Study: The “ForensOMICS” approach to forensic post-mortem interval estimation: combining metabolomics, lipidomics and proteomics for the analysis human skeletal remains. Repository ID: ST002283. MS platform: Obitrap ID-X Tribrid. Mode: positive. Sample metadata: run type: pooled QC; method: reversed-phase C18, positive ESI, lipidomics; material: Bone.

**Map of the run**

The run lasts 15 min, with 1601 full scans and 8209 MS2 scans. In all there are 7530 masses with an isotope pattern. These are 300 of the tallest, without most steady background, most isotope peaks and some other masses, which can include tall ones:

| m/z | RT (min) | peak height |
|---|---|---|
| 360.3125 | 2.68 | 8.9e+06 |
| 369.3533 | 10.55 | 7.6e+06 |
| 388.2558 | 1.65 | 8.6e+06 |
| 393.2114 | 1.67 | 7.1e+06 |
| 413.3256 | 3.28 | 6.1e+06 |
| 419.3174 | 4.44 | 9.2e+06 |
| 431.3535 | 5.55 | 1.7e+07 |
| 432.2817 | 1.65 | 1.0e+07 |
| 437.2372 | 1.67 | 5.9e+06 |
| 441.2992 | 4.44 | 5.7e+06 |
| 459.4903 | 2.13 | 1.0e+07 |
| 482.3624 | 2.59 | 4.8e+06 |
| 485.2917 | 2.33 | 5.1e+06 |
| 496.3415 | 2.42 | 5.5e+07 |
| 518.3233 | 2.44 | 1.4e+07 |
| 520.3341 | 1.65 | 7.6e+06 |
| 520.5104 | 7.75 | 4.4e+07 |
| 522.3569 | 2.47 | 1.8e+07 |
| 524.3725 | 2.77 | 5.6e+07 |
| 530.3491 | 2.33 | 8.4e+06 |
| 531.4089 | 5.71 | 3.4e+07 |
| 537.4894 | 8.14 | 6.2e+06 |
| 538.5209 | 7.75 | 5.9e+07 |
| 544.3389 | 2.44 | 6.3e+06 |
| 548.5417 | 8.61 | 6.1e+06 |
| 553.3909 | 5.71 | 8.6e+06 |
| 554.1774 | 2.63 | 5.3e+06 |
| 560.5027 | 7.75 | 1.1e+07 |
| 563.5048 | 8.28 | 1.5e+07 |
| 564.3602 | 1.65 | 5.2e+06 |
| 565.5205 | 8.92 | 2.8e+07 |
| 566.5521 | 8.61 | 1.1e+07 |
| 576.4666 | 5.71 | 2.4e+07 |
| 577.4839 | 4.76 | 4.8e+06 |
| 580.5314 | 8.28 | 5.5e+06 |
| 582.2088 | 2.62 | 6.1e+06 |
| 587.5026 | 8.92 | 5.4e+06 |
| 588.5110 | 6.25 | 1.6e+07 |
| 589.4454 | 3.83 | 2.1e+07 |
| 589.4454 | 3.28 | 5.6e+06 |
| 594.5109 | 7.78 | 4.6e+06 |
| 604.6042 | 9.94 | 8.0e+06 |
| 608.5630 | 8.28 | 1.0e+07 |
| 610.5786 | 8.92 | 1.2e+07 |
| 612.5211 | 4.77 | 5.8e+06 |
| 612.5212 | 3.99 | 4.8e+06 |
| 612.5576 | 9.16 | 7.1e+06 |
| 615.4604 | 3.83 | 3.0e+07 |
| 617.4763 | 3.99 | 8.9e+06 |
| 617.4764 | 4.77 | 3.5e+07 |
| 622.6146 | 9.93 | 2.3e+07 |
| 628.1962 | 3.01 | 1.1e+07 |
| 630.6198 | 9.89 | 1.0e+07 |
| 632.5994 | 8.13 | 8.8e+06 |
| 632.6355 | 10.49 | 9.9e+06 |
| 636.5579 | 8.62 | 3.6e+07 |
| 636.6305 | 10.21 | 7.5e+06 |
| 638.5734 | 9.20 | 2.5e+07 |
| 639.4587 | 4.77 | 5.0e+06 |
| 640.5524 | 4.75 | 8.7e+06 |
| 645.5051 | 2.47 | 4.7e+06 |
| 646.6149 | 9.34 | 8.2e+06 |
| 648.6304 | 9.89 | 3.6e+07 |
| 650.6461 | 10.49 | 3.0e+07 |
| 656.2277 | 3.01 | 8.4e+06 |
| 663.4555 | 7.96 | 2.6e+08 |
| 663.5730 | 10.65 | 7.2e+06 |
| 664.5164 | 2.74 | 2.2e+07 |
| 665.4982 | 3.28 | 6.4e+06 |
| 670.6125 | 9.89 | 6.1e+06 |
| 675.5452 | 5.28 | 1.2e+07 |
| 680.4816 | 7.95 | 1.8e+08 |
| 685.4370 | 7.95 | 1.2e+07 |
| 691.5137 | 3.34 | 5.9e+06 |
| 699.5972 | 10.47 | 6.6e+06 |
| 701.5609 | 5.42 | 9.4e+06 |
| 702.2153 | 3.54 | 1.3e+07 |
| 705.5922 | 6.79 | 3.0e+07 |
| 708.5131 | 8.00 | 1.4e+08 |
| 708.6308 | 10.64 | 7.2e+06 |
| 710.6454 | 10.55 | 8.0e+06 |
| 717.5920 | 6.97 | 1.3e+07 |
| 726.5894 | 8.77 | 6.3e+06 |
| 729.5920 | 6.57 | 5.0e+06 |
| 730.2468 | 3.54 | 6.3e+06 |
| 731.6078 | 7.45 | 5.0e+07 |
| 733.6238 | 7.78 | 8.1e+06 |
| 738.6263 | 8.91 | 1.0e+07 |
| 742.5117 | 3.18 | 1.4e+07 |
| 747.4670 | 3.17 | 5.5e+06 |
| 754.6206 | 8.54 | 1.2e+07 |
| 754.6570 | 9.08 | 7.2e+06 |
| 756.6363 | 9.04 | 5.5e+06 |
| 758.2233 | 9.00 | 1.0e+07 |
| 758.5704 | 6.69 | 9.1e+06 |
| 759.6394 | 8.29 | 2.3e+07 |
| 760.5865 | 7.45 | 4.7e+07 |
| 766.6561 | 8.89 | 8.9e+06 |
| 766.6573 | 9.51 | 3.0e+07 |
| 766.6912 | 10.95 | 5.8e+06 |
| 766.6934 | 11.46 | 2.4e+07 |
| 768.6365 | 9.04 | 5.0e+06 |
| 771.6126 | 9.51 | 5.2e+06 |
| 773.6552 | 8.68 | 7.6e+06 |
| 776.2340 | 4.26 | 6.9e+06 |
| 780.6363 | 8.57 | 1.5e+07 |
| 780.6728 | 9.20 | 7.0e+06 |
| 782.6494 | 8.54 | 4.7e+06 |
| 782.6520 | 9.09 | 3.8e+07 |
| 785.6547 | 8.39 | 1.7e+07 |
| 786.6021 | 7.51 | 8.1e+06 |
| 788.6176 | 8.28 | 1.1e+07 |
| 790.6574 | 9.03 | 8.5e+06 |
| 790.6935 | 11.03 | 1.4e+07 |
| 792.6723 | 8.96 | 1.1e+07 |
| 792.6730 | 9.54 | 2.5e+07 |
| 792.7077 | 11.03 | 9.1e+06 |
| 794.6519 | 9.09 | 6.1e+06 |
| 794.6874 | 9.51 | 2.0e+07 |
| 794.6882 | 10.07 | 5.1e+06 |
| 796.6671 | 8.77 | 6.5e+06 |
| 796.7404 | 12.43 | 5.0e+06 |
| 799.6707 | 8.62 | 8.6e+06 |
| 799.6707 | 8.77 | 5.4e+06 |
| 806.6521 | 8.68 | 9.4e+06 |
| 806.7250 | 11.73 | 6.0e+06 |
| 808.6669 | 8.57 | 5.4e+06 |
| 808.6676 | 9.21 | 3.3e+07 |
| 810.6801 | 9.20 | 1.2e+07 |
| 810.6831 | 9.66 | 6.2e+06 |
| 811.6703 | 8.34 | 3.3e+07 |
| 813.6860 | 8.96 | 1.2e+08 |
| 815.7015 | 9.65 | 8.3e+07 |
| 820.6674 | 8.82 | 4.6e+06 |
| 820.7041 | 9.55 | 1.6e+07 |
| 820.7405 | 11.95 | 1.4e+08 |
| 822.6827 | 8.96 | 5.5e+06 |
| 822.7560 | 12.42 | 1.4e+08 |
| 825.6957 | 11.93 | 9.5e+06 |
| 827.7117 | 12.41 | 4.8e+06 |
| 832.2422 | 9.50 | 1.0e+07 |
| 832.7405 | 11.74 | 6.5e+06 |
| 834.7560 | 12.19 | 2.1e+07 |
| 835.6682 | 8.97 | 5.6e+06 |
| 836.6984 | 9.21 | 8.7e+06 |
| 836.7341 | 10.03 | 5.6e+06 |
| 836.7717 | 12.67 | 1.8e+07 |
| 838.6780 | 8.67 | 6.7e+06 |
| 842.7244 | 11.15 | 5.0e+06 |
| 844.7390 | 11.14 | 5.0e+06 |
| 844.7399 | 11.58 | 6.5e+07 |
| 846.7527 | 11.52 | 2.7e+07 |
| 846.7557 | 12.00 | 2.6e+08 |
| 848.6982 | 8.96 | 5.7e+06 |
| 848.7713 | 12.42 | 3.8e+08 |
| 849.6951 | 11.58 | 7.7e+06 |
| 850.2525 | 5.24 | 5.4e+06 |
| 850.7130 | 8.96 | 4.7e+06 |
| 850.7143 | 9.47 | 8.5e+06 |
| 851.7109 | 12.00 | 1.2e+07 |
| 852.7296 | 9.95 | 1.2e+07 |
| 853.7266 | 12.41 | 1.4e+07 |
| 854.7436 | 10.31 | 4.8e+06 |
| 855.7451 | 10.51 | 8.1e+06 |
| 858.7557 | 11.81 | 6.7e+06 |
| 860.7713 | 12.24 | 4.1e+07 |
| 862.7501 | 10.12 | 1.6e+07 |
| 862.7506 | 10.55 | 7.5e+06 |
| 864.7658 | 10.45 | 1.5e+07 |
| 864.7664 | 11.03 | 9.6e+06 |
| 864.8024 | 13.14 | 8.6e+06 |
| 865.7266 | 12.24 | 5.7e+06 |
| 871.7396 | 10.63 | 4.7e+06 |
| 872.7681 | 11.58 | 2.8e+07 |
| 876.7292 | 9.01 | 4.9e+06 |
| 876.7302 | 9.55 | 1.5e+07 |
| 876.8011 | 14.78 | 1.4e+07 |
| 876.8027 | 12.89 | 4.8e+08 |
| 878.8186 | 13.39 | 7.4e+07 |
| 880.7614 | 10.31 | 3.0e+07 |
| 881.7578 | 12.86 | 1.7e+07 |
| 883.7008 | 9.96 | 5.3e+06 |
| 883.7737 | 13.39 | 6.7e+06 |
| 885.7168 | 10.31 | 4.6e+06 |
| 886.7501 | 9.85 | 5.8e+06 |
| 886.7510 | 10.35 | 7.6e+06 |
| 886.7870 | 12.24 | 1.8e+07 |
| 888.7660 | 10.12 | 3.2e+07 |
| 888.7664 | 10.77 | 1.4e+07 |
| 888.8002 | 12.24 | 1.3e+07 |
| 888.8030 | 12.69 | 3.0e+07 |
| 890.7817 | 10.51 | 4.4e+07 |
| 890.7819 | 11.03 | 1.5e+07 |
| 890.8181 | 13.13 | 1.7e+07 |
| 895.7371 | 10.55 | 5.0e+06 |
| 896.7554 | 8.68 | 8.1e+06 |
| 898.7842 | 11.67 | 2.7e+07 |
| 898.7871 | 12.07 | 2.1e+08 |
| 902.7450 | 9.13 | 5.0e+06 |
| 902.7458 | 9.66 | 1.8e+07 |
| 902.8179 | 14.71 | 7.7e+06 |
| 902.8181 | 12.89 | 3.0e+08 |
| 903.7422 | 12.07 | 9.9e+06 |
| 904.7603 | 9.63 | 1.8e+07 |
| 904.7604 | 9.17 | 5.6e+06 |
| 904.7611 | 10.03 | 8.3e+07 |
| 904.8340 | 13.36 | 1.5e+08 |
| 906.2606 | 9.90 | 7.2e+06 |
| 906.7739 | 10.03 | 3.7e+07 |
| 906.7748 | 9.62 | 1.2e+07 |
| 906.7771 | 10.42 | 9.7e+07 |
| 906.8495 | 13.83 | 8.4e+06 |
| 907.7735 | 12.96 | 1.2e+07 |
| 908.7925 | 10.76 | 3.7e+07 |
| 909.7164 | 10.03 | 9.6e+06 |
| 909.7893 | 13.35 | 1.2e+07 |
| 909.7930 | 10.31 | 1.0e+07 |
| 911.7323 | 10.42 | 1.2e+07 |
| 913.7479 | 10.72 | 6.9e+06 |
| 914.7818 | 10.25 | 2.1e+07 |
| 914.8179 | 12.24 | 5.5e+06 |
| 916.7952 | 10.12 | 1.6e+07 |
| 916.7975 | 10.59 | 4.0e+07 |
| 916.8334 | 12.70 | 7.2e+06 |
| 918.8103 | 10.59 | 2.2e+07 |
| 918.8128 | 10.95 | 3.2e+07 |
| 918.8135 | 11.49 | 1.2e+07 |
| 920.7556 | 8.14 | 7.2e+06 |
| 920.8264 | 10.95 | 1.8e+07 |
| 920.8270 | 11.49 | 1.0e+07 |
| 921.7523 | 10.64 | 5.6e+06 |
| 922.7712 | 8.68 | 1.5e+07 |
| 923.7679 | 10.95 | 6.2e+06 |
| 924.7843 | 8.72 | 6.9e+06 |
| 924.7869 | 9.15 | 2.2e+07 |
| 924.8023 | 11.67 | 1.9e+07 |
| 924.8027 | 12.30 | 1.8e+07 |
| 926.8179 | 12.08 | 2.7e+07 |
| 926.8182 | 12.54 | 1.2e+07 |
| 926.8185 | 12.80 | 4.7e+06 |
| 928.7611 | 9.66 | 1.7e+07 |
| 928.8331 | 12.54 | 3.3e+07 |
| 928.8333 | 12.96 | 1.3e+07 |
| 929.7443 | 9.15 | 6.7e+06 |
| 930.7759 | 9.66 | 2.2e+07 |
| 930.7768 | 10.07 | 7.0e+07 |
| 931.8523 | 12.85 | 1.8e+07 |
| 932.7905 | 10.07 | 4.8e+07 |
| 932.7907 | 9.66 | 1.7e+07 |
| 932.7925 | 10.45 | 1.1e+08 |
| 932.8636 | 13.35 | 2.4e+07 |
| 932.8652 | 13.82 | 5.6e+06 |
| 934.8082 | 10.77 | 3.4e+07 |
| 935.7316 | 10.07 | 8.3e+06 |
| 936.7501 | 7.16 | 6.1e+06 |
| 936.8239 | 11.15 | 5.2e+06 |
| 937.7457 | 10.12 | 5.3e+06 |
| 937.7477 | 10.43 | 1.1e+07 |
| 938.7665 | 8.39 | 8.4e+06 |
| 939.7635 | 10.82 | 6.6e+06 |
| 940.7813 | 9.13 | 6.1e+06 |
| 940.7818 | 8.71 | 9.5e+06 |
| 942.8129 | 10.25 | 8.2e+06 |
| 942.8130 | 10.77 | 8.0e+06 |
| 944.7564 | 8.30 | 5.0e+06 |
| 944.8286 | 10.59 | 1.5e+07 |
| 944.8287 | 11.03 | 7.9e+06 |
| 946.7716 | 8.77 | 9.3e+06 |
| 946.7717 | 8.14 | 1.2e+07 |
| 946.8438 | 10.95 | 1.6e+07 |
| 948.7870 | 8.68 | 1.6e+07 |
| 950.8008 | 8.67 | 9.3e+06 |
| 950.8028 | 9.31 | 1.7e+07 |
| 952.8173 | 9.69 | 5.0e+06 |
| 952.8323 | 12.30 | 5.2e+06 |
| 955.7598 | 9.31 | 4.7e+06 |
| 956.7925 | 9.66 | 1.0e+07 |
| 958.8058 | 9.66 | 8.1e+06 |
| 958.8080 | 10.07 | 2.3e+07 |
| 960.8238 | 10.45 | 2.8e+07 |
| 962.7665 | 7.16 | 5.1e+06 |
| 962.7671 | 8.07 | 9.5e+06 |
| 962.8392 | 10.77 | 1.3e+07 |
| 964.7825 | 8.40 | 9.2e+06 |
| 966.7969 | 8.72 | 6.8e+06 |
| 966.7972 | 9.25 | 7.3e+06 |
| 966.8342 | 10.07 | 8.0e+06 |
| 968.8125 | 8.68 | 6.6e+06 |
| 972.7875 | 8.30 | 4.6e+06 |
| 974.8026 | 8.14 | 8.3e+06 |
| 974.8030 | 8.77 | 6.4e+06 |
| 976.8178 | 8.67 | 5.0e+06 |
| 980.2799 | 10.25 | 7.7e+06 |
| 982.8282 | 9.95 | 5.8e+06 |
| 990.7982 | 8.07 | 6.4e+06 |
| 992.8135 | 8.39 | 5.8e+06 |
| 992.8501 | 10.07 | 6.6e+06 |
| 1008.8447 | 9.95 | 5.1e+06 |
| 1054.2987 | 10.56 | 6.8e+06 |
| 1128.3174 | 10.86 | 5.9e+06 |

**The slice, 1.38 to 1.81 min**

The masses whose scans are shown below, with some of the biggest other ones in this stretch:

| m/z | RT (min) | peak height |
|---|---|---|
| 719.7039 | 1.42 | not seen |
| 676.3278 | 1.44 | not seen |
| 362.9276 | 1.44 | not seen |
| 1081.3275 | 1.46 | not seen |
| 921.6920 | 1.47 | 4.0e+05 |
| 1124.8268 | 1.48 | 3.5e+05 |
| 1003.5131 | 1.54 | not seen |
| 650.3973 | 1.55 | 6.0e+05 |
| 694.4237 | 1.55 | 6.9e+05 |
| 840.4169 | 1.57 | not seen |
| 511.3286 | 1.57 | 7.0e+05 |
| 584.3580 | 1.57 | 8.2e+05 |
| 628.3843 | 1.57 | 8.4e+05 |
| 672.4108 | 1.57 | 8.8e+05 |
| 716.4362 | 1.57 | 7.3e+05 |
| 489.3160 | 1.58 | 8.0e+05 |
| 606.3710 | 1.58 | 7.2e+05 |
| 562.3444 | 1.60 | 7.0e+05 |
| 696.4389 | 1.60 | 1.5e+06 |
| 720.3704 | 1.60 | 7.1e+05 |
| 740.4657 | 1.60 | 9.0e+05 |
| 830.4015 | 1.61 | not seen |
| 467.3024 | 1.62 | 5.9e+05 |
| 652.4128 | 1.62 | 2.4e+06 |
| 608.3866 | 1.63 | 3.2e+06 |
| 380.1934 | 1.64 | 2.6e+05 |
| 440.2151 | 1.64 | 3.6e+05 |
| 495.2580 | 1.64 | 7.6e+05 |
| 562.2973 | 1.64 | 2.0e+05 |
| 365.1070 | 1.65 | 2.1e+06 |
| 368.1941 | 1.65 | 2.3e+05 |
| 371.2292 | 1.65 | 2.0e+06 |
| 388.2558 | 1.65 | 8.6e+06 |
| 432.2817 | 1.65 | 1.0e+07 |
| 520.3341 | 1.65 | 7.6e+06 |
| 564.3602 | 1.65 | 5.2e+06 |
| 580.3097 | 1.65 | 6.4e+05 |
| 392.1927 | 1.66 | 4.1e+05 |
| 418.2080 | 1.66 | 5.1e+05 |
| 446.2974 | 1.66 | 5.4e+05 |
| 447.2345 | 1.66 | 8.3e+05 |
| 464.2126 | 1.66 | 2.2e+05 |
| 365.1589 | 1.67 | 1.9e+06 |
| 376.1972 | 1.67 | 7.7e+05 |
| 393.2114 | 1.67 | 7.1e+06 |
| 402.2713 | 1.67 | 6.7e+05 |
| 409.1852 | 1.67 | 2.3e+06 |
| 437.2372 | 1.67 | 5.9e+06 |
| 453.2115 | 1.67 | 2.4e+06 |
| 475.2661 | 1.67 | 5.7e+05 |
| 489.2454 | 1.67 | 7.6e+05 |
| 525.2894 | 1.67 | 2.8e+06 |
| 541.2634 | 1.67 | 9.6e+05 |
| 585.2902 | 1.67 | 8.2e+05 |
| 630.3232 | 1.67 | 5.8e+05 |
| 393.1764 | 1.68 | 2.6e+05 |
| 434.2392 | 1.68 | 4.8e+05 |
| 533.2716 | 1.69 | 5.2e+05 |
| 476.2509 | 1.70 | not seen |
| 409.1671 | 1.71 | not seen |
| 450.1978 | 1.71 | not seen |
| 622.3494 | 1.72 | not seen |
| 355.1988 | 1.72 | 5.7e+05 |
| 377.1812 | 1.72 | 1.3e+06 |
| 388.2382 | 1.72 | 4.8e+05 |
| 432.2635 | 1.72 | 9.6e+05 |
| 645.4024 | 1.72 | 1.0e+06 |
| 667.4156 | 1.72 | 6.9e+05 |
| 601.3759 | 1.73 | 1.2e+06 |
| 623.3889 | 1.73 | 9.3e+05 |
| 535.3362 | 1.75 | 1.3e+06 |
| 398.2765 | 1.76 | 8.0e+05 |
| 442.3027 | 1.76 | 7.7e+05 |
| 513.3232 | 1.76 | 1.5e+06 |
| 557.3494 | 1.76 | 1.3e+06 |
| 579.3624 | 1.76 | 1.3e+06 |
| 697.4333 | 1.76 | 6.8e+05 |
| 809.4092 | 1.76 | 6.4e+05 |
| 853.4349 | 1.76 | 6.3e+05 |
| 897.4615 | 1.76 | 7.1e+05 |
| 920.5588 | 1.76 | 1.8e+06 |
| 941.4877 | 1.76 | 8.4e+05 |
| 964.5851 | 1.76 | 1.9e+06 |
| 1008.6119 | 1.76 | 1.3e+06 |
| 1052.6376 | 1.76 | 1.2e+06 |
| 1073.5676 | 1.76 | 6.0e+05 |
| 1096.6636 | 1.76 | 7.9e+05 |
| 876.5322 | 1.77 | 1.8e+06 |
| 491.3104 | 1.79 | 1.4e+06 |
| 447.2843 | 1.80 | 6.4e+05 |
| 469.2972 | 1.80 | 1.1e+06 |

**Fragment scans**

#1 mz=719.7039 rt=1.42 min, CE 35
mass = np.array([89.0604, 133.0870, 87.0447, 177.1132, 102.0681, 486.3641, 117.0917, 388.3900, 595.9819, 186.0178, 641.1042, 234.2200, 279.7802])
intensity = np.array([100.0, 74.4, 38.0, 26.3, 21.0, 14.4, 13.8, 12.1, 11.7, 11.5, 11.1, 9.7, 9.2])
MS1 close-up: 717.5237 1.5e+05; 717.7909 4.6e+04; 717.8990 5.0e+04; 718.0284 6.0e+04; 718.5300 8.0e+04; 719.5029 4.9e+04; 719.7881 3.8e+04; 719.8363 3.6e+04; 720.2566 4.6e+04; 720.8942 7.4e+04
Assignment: Small ions: 117.0917 C6H13O2+, 89.0604 C4H9O2+, 87.0447 C4H7O2+.

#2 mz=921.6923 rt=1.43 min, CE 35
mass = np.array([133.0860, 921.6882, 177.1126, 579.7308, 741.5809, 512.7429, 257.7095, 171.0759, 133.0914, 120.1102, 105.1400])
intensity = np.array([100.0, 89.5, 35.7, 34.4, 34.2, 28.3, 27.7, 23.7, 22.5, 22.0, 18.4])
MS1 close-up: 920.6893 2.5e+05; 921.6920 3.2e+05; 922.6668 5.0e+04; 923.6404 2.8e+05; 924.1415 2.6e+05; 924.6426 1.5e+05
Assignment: Small ions: 171.0759 C7H11N2O3+.

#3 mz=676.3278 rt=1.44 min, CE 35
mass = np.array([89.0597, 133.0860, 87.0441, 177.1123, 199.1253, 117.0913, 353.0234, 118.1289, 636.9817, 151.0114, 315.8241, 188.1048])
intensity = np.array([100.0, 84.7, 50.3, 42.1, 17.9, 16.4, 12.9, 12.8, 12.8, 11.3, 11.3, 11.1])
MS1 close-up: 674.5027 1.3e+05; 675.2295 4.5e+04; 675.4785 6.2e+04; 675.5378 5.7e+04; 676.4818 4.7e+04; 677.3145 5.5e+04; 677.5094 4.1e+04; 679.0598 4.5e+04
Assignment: Small ions: 117.0913 C6H13O2+, 89.0597 C4H9O2+, 87.0441 C4H7O2+.

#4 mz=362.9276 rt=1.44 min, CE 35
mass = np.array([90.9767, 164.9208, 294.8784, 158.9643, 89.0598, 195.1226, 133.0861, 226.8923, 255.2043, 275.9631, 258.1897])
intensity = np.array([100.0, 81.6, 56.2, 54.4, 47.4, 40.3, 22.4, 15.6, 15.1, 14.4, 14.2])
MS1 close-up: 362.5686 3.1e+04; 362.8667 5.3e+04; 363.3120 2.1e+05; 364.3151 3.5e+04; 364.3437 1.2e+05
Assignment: Reads as salt cluster ion.

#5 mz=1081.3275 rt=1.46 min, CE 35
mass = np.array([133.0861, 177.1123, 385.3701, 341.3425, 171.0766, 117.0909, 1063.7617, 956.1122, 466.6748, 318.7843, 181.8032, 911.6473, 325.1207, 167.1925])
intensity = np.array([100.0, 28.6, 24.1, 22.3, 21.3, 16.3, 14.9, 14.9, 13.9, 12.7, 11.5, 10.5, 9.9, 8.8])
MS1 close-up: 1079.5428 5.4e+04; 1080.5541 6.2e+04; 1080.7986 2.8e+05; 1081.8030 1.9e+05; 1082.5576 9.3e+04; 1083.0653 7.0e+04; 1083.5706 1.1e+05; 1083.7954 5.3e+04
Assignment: Small ions: 171.0766 C7H11N2O3+, 117.0909 C6H13O2+.

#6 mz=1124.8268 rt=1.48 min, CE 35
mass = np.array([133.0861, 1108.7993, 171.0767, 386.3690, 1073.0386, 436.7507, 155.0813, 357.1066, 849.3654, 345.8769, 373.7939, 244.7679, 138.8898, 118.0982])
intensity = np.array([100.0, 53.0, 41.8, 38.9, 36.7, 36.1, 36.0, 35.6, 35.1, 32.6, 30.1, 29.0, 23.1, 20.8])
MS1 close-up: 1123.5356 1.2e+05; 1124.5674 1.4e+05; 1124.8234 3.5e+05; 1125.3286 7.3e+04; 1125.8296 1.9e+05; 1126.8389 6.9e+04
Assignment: Small ions: 171.0767 C7H11N2O3+, 118.0982 C4H12N3O+.

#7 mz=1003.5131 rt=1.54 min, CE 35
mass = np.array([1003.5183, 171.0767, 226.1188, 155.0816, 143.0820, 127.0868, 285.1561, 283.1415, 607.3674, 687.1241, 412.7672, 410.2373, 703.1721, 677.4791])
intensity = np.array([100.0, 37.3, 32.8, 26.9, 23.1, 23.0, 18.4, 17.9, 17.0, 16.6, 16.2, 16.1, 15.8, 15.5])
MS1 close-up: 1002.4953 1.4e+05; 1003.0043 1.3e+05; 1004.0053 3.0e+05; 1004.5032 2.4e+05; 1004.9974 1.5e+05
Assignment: Small ions: 171.0767 C7H11N2O3+, 155.0816 C7H11N2O2+, 143.0820 C6H11N2O2+, 127.0868 C6H11N2O+.

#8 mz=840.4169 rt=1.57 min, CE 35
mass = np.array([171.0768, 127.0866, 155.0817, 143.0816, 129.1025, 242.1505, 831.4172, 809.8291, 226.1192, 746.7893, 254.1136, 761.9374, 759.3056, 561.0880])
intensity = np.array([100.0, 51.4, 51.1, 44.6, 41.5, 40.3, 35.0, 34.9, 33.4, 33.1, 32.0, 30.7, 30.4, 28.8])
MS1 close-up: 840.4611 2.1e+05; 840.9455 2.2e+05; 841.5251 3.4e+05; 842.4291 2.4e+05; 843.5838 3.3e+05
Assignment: Small ions: 171.0768 C7H11N2O3+, 155.0817 C7H11N2O2+, 143.0816 C6H11N2O2+, 129.1025 C6H13N2O+, 127.0866 C6H11N2O+.

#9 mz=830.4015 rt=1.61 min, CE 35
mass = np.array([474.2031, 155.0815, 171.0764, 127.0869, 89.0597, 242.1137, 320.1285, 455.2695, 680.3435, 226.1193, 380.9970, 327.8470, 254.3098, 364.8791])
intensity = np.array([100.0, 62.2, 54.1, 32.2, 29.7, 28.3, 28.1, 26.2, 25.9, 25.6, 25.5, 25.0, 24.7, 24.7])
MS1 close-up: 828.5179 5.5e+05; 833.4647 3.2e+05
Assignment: Small ions: 171.0764 C7H11N2O3+, 155.0815 C7H11N2O2+, 127.0869 C6H11N2O+, 89.0597 C4H9O2+.

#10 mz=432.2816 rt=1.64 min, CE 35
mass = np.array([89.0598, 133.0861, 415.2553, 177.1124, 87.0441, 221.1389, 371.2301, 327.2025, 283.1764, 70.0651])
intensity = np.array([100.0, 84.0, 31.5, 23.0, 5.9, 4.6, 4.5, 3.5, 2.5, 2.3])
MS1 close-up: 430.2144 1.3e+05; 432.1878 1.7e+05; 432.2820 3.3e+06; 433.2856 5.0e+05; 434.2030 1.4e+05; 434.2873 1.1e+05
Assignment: [M+NH4]+ of C18H38O10; best candidate, uncertain: Nonaethylene glycol, OCCOCCOCCOCCOCCOCCOCCOCCOCCO.
Peak assignments:
415.2553: C18H39O10+ (NH3 lost)
221.1389: C10H21O5+
89.0598: C4H9O2+
87.0441: C4H7O2+
Candidates for C18H38O10 [M+NH4]+, with the chance of each:
Nonaethylene glycol, OCCOCCOCCOCCOCCOCCOCCOCCOCCO (61%)
something else (39%)

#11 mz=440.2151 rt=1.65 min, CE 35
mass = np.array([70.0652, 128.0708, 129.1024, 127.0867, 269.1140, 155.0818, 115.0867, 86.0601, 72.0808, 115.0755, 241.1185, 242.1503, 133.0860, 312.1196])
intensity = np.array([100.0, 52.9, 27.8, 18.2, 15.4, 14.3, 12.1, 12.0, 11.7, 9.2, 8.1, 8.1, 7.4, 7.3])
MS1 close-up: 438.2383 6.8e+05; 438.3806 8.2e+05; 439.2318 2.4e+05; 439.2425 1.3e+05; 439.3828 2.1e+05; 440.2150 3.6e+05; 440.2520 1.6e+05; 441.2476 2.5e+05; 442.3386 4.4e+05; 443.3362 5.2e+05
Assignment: Ranked ion formulas (unconfirmed): C19H30N5O7+ 0.57. The first would be C19H29N5O7 as [M+H]+. Under C19H30N5O7+: assigned ions: 312.1196 C13H18N3O6+, 269.1140 C12H17N2O5+, 242.1503 C11H20N3O3+, 241.1185 C11H17N2O4+, 155.0818 C7H11N2O2+, 129.1024 C6H13N2O+, 128.0708 C6H10NO2+, 127.0867 C6H11N2O+, 115.0867 C5H11N2O+, 115.0755 C6H11O2+, 86.0601 C4H8NO+, 72.0808 C4H10N+, 70.0652 C4H8N+.

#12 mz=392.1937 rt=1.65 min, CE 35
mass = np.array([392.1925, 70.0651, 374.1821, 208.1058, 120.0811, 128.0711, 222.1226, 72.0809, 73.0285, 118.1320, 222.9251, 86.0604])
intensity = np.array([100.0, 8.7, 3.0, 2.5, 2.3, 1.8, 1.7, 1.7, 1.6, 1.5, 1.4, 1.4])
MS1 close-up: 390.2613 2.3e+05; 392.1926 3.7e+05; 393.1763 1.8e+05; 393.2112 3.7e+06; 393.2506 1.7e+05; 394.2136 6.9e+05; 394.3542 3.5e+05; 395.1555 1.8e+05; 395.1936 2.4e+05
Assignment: Losses from the precursor: H2O to 374.1821. Small ions: 128.0711 C6H10NO2+, 120.0811 C8H10N+, 86.0604 C4H8NO+, 73.0285 C3H5O2+, 72.0809 C4H10N+, 70.0651 C4H8N+.

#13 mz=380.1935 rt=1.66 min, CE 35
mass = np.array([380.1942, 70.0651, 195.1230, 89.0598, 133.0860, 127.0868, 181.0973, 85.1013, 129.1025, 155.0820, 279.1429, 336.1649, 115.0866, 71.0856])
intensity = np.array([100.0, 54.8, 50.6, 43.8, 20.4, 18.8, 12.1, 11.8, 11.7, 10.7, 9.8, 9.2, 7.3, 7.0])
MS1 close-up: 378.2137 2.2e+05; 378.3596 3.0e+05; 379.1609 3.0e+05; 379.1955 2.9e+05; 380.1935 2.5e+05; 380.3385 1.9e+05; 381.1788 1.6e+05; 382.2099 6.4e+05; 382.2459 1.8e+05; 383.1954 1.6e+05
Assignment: Small ions: 155.0820 C7H11N2O2+, 129.1025 C6H13N2O+, 127.0868 C6H11N2O+, 115.0866 C5H11N2O+, 89.0598 C4H9O2+, 85.1013 C6H13+, 71.0856 C5H11+, 70.0651 C4H8N+.

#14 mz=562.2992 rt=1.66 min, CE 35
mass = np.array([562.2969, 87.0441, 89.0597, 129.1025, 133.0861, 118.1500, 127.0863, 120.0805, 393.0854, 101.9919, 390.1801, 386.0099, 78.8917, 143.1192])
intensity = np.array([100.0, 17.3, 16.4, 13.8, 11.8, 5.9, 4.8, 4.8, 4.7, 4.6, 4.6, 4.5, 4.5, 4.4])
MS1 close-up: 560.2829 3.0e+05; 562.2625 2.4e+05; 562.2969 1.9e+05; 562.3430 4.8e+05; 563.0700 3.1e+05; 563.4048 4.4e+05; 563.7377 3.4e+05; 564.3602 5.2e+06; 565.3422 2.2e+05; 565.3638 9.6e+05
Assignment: Small ions: 129.1025 C6H13N2O+, 120.0805 C8H10N+, 89.0597 C4H9O2+, 87.0441 C4H7O2+. The spectrum may be mixed.

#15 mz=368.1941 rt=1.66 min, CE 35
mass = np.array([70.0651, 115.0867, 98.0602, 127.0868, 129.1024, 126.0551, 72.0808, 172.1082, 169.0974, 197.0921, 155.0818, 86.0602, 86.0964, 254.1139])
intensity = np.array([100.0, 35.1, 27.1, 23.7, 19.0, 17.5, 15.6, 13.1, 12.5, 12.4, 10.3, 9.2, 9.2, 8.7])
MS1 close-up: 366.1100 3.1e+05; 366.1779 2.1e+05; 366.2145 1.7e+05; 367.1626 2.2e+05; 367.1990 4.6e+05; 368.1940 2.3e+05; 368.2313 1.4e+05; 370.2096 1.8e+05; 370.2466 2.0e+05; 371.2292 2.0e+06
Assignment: C16H26N5O5+; most likely C16H25N5O5 as [M+H]+. No structure assigned.
Peak assignments:
254.1139: C11H16N3O4+
197.0921: C9H13N2O3+
172.1082: C7H14N3O2+
169.0974: C8H13N2O2+
155.0818: C7H11N2O2+
129.1024: C6H13N2O+
127.0868: C6H11N2O+
126.0551: C6H8NO2+
115.0867: C5H11N2O+
98.0602: C5H8NO+
86.0964: C5H12N+
86.0602: C4H8NO+
72.0808: C4H10N+
70.0651: C4H8N+
Candidates for C16H25N5O5 [M+H]+, with the chance of each:
CC(NC(=O)C1CCCN1C=O)C(=O)NCC(=O)N1CCCC1C(N)=O (in silico) (20%)
something else (80%)

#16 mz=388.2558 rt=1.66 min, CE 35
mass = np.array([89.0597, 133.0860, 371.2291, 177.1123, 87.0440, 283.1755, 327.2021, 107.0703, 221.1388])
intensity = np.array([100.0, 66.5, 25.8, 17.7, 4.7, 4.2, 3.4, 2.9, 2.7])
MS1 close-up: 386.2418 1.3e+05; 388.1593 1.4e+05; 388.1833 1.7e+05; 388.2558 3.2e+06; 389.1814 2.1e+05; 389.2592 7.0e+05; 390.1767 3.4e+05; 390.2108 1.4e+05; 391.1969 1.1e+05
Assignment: [M+NH4]+ of C16H34O9; best candidate, uncertain: Octaethylene glycol, OCCOCCOCCOCCOCCOCCOCCOCCO.
Peak assignments:
371.2291: C16H35O9+ (NH3 lost)
283.1755: C12H27O7+
89.0597: C4H9O2+
87.0440: C4H7O2+
Candidates for C16H34O9 [M+NH4]+, with the chance of each:
Octaethylene glycol, OCCOCCOCCOCCOCCOCCOCCOCCO (51%)
something else (49%)

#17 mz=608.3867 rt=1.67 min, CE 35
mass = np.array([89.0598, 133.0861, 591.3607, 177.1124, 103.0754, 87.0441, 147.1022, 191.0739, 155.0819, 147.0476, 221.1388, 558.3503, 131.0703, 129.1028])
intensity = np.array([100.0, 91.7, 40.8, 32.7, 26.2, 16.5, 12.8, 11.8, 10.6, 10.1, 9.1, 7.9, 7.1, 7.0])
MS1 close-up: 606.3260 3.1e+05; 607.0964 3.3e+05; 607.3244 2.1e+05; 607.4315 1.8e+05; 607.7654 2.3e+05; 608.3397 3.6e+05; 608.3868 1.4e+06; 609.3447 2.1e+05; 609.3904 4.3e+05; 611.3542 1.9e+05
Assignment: Level 3: C26H54O14 | [M+NH4]+ | HO-PEG13-OH or isomer | OCCOCCOCCOCCOCCOCCOCCOCCOCCOCCOCCOCCOCCO.
Peak assignments:
221.1388: C10H21O5+
89.0598: C4H9O2+
87.0441: C4H7O2+

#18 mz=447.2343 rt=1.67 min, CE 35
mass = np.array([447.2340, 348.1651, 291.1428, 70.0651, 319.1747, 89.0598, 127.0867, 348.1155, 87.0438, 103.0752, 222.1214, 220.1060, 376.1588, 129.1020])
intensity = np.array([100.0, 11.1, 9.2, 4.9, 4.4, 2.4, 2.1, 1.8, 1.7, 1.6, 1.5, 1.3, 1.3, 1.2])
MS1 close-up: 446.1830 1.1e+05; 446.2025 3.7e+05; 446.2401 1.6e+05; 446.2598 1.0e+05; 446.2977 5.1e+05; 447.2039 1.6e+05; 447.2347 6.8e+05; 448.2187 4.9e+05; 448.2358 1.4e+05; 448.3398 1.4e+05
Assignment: Small ions: 127.0867 C6H11N2O+, 103.0752 C5H11O2+, 89.0598 C4H9O2+, 87.0438 C4H7O2+, 70.0651 C4H8N+. Ranked ion formulas (unconfirmed): C20H35N2O9+ 0.50.

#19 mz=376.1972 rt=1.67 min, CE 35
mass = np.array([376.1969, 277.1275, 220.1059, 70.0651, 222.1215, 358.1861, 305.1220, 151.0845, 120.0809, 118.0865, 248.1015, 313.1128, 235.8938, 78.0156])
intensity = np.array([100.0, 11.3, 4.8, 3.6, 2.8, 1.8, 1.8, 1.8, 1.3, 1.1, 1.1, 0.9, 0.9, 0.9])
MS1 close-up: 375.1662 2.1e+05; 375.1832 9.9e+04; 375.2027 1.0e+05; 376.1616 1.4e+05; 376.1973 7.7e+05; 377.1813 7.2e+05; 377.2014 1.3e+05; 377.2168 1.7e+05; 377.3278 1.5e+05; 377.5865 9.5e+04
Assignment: Losses from the precursor: H2O to 358.1861. Small ions: 120.0809 C8H10N+, 118.0865 C5H12NO2+, 70.0651 C4H8N+.

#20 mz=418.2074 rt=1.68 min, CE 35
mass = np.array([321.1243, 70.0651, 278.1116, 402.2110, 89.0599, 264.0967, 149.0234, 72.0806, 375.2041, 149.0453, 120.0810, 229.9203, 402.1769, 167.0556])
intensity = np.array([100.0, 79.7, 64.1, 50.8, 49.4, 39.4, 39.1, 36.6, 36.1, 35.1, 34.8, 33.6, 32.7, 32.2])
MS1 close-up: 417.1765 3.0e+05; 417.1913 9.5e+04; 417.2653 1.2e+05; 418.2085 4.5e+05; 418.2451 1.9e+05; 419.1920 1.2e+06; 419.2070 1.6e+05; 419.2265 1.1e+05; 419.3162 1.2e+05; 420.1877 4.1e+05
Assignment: Ion formula probably C18H29N5NaO5+. This ion alone may not settle the call.
Peak assignments:
278.1116: C11H17N3NaO4+
149.0234: C8H5O3+
120.0810: C8H10N+
72.0806: C4H10N+
70.0651: C4H8N+

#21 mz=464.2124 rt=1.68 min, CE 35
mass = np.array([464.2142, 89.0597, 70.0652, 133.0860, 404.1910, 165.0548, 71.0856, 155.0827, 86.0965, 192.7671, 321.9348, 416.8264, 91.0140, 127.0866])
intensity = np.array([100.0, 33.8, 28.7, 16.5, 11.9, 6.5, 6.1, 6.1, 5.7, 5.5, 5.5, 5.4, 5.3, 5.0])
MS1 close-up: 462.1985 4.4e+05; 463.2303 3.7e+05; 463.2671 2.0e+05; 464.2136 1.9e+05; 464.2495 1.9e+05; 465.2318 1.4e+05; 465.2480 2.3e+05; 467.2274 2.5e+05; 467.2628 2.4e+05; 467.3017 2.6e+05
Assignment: Losses from the precursor: C2H4O2 to 404.1910. Small ions: 127.0866 C6H11N2O+, 89.0597 C4H9O2+, 86.0965 C5H12N+, 71.0856 C5H11+, 70.0652 C4H8N+. Ranked ion formulas (unconfirmed): C19H31N5NaO7+ 0.20.

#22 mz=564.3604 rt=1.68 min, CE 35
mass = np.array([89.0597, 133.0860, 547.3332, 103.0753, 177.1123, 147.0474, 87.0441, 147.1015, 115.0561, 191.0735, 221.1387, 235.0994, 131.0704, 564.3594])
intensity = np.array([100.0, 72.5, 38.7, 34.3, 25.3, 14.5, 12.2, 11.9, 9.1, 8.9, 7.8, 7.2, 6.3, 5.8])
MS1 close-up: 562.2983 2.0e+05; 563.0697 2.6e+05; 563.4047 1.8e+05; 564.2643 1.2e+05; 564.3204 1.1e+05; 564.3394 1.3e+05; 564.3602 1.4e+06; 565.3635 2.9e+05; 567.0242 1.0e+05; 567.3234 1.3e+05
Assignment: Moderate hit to dodecaethylene glycol, OCCOCCOCCOCCOCCOCCOCCOCCOCCOCCOCCOCCO; C24H50O13 as [M+NH4]+. The formula is firmer than the structure.
Peak assignments:
564.3594: C24H54NO13+ precursor
547.3332: C24H51O13+ (NH3 lost)
221.1387: C10H21O5+
131.0704: C6H11O3+
89.0597: C4H9O2+
87.0441: C4H7O2+

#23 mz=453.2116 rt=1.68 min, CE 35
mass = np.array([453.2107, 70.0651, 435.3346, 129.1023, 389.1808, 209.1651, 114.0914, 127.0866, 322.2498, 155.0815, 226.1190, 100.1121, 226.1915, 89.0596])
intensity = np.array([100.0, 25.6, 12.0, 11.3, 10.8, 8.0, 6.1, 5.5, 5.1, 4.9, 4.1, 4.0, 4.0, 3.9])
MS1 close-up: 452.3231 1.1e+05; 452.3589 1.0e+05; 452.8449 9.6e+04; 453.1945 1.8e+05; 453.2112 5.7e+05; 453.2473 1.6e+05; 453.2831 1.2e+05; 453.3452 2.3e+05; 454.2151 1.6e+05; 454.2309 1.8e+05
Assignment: Comes out with scan 10, and together they fit one molecule, C18H38O10, as [M+NH4]+ there and [M+K]+ here. Without that clue: Small ions: 155.0815 C7H11N2O2+, 129.1023 C6H13N2O+, 127.0866 C6H11N2O+, 114.0914 C6H12NO+, 100.1121 C6H14N+, 89.0596 C4H9O2+, 70.0651 C4H8N+. The spectrum may be mixed.

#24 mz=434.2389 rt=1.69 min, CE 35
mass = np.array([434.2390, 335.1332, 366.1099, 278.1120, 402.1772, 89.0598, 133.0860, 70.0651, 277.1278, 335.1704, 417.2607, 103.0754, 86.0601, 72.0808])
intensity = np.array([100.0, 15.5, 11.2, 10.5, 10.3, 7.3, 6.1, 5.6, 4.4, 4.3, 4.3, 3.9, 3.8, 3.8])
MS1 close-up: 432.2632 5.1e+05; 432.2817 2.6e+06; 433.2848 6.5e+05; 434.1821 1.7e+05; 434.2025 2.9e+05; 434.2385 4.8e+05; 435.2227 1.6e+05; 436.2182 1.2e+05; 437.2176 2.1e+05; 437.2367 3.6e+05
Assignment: Small ions: 103.0754 C5H11O2+, 89.0598 C4H9O2+, 86.0601 C4H8NO+, 72.0808 C4H10N+, 70.0651 C4H8N+.

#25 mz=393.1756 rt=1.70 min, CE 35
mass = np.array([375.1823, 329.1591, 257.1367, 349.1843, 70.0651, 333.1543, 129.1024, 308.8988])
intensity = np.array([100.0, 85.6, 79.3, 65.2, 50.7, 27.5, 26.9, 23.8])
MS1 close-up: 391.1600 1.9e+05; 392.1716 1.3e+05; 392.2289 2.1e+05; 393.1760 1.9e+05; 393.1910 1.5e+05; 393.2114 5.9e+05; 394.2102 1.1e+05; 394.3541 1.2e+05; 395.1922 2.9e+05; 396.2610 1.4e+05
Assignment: Ion formula probably C18H25N4O6+. A better scan would help confirm this. The spectrum may be mixed.
Peak assignments:
329.1591: C14H23N3O6+•
257.1367: C11H19N3O4+•
129.1024: C6H13N2O+
70.0651: C4H8N+

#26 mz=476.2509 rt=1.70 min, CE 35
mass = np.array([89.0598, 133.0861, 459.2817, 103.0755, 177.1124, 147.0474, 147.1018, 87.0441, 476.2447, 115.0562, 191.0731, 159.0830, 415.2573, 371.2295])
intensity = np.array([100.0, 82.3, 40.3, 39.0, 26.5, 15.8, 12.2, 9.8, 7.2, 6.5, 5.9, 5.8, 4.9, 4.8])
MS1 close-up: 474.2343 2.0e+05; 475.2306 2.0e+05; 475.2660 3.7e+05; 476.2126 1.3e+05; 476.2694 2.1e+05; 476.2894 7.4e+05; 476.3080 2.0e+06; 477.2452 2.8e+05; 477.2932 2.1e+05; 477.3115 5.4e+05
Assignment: Small ions: 147.1018 C7H15O3+, 103.0755 C5H11O2+, 89.0598 C4H9O2+, 87.0441 C4H7O2+.

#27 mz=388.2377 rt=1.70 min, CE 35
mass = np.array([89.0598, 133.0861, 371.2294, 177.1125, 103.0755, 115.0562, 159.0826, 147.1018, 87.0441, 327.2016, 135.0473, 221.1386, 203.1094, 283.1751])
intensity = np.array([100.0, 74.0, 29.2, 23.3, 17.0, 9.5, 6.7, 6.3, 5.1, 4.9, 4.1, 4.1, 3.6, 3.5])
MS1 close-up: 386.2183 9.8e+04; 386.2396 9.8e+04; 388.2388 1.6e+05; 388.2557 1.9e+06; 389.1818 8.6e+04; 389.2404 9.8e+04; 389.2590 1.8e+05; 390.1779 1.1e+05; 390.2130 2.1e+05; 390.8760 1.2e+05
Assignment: Small ions: 147.1018 C7H15O3+, 103.0755 C5H11O2+, 89.0598 C4H9O2+, 87.0441 C4H7O2+. The spectrum may be mixed.

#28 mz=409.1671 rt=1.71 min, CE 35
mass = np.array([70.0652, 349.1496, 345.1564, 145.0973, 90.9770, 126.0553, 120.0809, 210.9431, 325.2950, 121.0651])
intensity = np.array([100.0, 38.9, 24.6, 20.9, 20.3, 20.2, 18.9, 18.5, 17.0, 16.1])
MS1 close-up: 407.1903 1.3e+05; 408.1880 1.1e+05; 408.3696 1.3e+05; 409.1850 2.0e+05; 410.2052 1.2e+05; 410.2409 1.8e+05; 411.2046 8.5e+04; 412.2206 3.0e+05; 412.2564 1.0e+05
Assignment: Small ions: 145.0973 C6H13N2O2+, 126.0553 C6H8NO2+, 121.0651 C8H9O+, 120.0809 C8H10N+, 70.0652 C4H8N+.

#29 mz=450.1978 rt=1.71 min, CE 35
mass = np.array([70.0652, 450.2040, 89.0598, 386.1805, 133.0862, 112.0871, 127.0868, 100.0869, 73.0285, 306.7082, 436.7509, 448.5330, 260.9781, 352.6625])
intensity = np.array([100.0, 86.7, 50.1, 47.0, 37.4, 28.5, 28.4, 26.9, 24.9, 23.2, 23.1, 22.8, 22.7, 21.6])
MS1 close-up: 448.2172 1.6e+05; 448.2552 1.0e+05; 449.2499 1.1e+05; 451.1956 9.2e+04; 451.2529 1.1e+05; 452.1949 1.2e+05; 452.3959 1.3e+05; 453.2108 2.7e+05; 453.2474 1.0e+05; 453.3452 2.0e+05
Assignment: Losses from the precursor: CH2O2 + H2O to 386.1805. Small ions: 127.0868 C6H11N2O+, 112.0871 C5H10N3+, 100.0869 C4H10N3+, 89.0598 C4H9O2+, 73.0285 C3H5O2+, 70.0652 C4H8N+.

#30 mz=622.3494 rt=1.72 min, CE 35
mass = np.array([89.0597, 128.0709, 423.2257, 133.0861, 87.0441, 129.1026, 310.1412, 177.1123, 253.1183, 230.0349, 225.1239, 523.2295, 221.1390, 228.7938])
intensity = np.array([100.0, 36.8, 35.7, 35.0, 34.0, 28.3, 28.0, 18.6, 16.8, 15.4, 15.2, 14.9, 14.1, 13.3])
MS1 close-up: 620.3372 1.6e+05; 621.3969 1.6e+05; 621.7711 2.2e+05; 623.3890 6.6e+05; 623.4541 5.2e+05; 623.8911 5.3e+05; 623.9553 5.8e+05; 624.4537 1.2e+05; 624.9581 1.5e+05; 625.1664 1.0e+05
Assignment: Small ions: 129.1026 C6H13N2O+, 128.0709 C6H10NO2+, 89.0597 C4H9O2+, 87.0441 C4H7O2+. Ranked ion formulas (unconfirmed): C35H48N3O7+ 0.10.

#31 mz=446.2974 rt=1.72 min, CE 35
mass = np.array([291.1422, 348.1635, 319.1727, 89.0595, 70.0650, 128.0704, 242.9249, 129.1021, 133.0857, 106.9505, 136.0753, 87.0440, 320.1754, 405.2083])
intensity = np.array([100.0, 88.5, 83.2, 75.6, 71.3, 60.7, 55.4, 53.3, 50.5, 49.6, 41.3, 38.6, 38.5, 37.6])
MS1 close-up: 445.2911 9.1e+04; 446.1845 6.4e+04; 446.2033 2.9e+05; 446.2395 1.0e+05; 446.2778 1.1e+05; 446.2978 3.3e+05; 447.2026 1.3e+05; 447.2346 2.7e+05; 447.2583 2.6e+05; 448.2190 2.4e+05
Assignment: Small ions: 129.1021 C6H13N2O+, 89.0595 C4H9O2+, 87.0440 C4H7O2+, 70.0650 C4H8N+. The spectrum may be mixed.

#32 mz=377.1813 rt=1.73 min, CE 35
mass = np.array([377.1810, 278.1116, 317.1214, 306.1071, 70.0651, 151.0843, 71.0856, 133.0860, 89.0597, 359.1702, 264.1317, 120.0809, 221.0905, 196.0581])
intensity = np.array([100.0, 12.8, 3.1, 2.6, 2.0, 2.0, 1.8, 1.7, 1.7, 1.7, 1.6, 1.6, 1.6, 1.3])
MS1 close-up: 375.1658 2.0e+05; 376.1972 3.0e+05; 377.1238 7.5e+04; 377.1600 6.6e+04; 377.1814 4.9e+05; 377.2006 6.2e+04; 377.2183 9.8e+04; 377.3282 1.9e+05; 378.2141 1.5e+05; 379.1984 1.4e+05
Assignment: Ion formula probably C16H26N4NaO5+.
Peak assignments:
377.1810: C16H26N4NaO5+ precursor
359.1702: C16H24N4NaO4+ (H2O lost)
317.1214: C13H18N4NaO4+ (C3H8O lost)
306.1071: C12H17N3NaO5+ (C4H9N lost)
278.1116: C11H17N3NaO4+ (C5H9NO lost)
264.1317: C11H19N3NaO3+
221.0905: C9H14N2NaO3+
196.0581: C7H11NNaO4+
151.0843: C6H12N2NaO+
120.0809: C8H10N+
89.0597: C4H9O2+
71.0856: C5H11+
70.0651: C4H8N+

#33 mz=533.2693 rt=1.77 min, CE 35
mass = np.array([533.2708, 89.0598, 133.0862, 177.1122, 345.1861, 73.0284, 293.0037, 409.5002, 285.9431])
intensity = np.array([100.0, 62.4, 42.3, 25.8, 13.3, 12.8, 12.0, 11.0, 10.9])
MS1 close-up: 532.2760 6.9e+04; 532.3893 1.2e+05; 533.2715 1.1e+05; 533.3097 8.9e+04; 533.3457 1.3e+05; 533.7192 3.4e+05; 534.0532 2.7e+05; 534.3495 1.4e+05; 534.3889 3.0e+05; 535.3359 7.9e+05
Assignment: Small ions: 89.0598 C4H9O2+, 73.0284 C3H5O2+. The spectrum may be mixed.

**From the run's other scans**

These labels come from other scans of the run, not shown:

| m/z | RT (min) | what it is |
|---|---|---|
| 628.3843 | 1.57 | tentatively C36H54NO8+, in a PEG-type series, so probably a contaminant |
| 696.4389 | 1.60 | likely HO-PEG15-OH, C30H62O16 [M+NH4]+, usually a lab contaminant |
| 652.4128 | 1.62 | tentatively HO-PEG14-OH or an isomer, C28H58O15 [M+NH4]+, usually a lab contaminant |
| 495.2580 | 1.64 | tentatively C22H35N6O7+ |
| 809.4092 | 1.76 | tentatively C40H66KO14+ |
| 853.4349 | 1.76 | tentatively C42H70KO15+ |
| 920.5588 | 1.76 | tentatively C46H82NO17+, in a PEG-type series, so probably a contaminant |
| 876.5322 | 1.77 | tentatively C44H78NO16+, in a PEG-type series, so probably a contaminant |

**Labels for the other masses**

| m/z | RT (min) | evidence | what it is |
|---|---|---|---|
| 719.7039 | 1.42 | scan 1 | unassigned |
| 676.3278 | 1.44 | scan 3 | unassigned |
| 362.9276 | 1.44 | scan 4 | probably a salt cluster ion (not in the survey scan, so doubtful) |
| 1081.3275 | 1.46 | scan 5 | unassigned |
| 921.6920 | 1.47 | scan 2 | unassigned |
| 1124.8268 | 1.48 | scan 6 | unassigned |
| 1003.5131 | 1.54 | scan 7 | unassigned |
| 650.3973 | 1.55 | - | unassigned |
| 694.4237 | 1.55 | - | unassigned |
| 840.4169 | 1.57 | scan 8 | unassigned |
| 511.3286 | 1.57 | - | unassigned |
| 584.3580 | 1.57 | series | likely an ethoxylated polymer, one of a series with steps of C2H4O |
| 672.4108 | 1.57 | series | likely an ethoxylated polymer, one of a series with steps of C2H4O |
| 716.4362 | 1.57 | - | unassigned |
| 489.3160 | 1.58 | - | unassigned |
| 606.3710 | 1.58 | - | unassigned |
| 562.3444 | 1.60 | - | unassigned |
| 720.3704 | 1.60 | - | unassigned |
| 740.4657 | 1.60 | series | likely an ethoxylated polymer, one of a series with steps of C2H4O |
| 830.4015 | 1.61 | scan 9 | unassigned |
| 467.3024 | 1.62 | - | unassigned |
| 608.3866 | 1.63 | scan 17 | tentatively HO-PEG13-OH or an isomer, C26H54O14 [M+NH4]+, usually a lab contaminant |
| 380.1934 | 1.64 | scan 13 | unassigned |
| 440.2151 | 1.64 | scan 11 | unassigned |
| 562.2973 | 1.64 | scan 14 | unassigned |
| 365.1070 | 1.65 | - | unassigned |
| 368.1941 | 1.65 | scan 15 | probably C16H25N5O5 [M+H]+ |
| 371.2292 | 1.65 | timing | probably [M+H]+ of the molecule that gives 388.2558 (tentatively Octaethylene glycol), usually a lab contaminant |
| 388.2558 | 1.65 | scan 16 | tentatively Octaethylene glycol, C16H34O9 [M+NH4]+, usually a lab contaminant |
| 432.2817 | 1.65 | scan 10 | tentatively Nonaethylene glycol, C18H38O10 [M+NH4]+, usually a lab contaminant |
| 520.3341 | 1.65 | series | likely an ethoxylated polymer, one of a series with steps of C2H4O |
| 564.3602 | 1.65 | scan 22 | tentatively dodecaethylene glycol or an isomer, C24H50O13 [M+NH4]+, usually a lab contaminant |
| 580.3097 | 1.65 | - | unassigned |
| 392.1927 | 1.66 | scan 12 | unassigned |
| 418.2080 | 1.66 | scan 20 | tentatively C18H29N5NaO5+ |
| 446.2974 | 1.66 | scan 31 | unassigned |
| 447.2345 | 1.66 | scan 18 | unassigned |
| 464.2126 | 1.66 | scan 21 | unassigned |
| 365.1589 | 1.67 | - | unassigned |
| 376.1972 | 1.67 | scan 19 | unassigned |
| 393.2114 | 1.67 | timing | probably [M+Na]+ of the molecule that gives 388.2558 (tentatively Octaethylene glycol), usually a lab contaminant |
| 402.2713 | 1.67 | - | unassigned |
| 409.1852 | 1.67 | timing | probably [M+K]+ of the molecule that gives 388.2558 (tentatively Octaethylene glycol), usually a lab contaminant |
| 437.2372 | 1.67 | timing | probably [M+Na]+ of the molecule that gives 432.2817 (tentatively Nonaethylene glycol), usually a lab contaminant |
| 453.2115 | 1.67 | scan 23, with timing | probably [M+K]+ of the molecule that gives 432.2817 (tentatively Nonaethylene glycol), usually a lab contaminant |
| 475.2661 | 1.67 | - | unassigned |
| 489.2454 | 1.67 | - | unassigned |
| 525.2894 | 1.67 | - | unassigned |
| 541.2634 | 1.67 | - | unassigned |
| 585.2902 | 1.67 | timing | probably [M+K]+ of the molecule that gives 564.3602 (tentatively dodecaethylene glycol or an isomer), usually a lab contaminant |
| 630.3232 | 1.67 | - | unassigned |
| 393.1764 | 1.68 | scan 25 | tentatively C18H25N4O6+ (the spectrum may be mixed) |
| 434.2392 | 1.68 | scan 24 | unassigned |
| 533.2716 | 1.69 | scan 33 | unassigned |
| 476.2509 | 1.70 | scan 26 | unassigned |
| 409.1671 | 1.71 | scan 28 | unassigned |
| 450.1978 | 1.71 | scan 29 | unassigned |
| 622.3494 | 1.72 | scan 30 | unassigned |
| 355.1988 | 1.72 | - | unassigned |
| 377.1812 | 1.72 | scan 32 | tentatively C16H26N4NaO5+ |
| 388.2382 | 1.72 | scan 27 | unassigned |
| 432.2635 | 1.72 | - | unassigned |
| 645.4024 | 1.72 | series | likely an ethoxylated polymer, one of a series with steps of C2H4O |
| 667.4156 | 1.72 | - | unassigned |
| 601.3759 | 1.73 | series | likely an ethoxylated polymer, one of a series with steps of C2H4O |
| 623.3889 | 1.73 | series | likely an ethoxylated polymer, one of a series with steps of C2H4O |
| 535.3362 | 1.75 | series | likely an ethoxylated polymer, one of a series with steps of C2H4O |
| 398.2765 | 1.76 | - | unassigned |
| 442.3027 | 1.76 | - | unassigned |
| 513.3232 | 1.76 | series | likely an ethoxylated polymer, one of a series with steps of C2H4O |
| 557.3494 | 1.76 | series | likely an ethoxylated polymer, one of a series with steps of C2H4O |
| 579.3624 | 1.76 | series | likely an ethoxylated polymer, one of a series with steps of C2H4O |
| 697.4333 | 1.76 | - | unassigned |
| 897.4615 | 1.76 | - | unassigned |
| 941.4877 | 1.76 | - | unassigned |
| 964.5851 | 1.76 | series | likely an ethoxylated polymer, one of a series with steps of C2H4O |
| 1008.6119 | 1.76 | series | likely an ethoxylated polymer, one of a series with steps of C2H4O |
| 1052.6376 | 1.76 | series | likely an ethoxylated polymer, one of a series with steps of C2H4O |
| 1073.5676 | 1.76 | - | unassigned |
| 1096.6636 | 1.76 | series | likely an ethoxylated polymer, one of a series with steps of C2H4O |
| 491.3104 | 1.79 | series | likely an ethoxylated polymer, one of a series with steps of C2H4O |
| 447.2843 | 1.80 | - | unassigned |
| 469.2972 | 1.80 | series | likely an ethoxylated polymer, one of a series with steps of C2H4O |

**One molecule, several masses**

- At 1.65 min, 3 masses probably come from one molecule, tentatively Nonaethylene glycol (C18H38O10), usually a lab contaminant: 432.2817 [M+NH4]+, 437.2372 [M+Na]+ and 453.2115 [M+K]+.
- At 1.65 min, 4 masses probably come from one molecule, tentatively Octaethylene glycol (C16H34O9), usually a lab contaminant: 388.2558 [M+NH4]+, 371.2292 [M+H]+, 393.2114 [M+Na]+ and 409.1852 [M+K]+.
- At 1.65 min, 2 masses probably come from one molecule, tentatively dodecaethylene glycol or an isomer (C24H50O13), usually a lab contaminant: 564.3602 [M+NH4]+ and 585.2902 [M+K]+.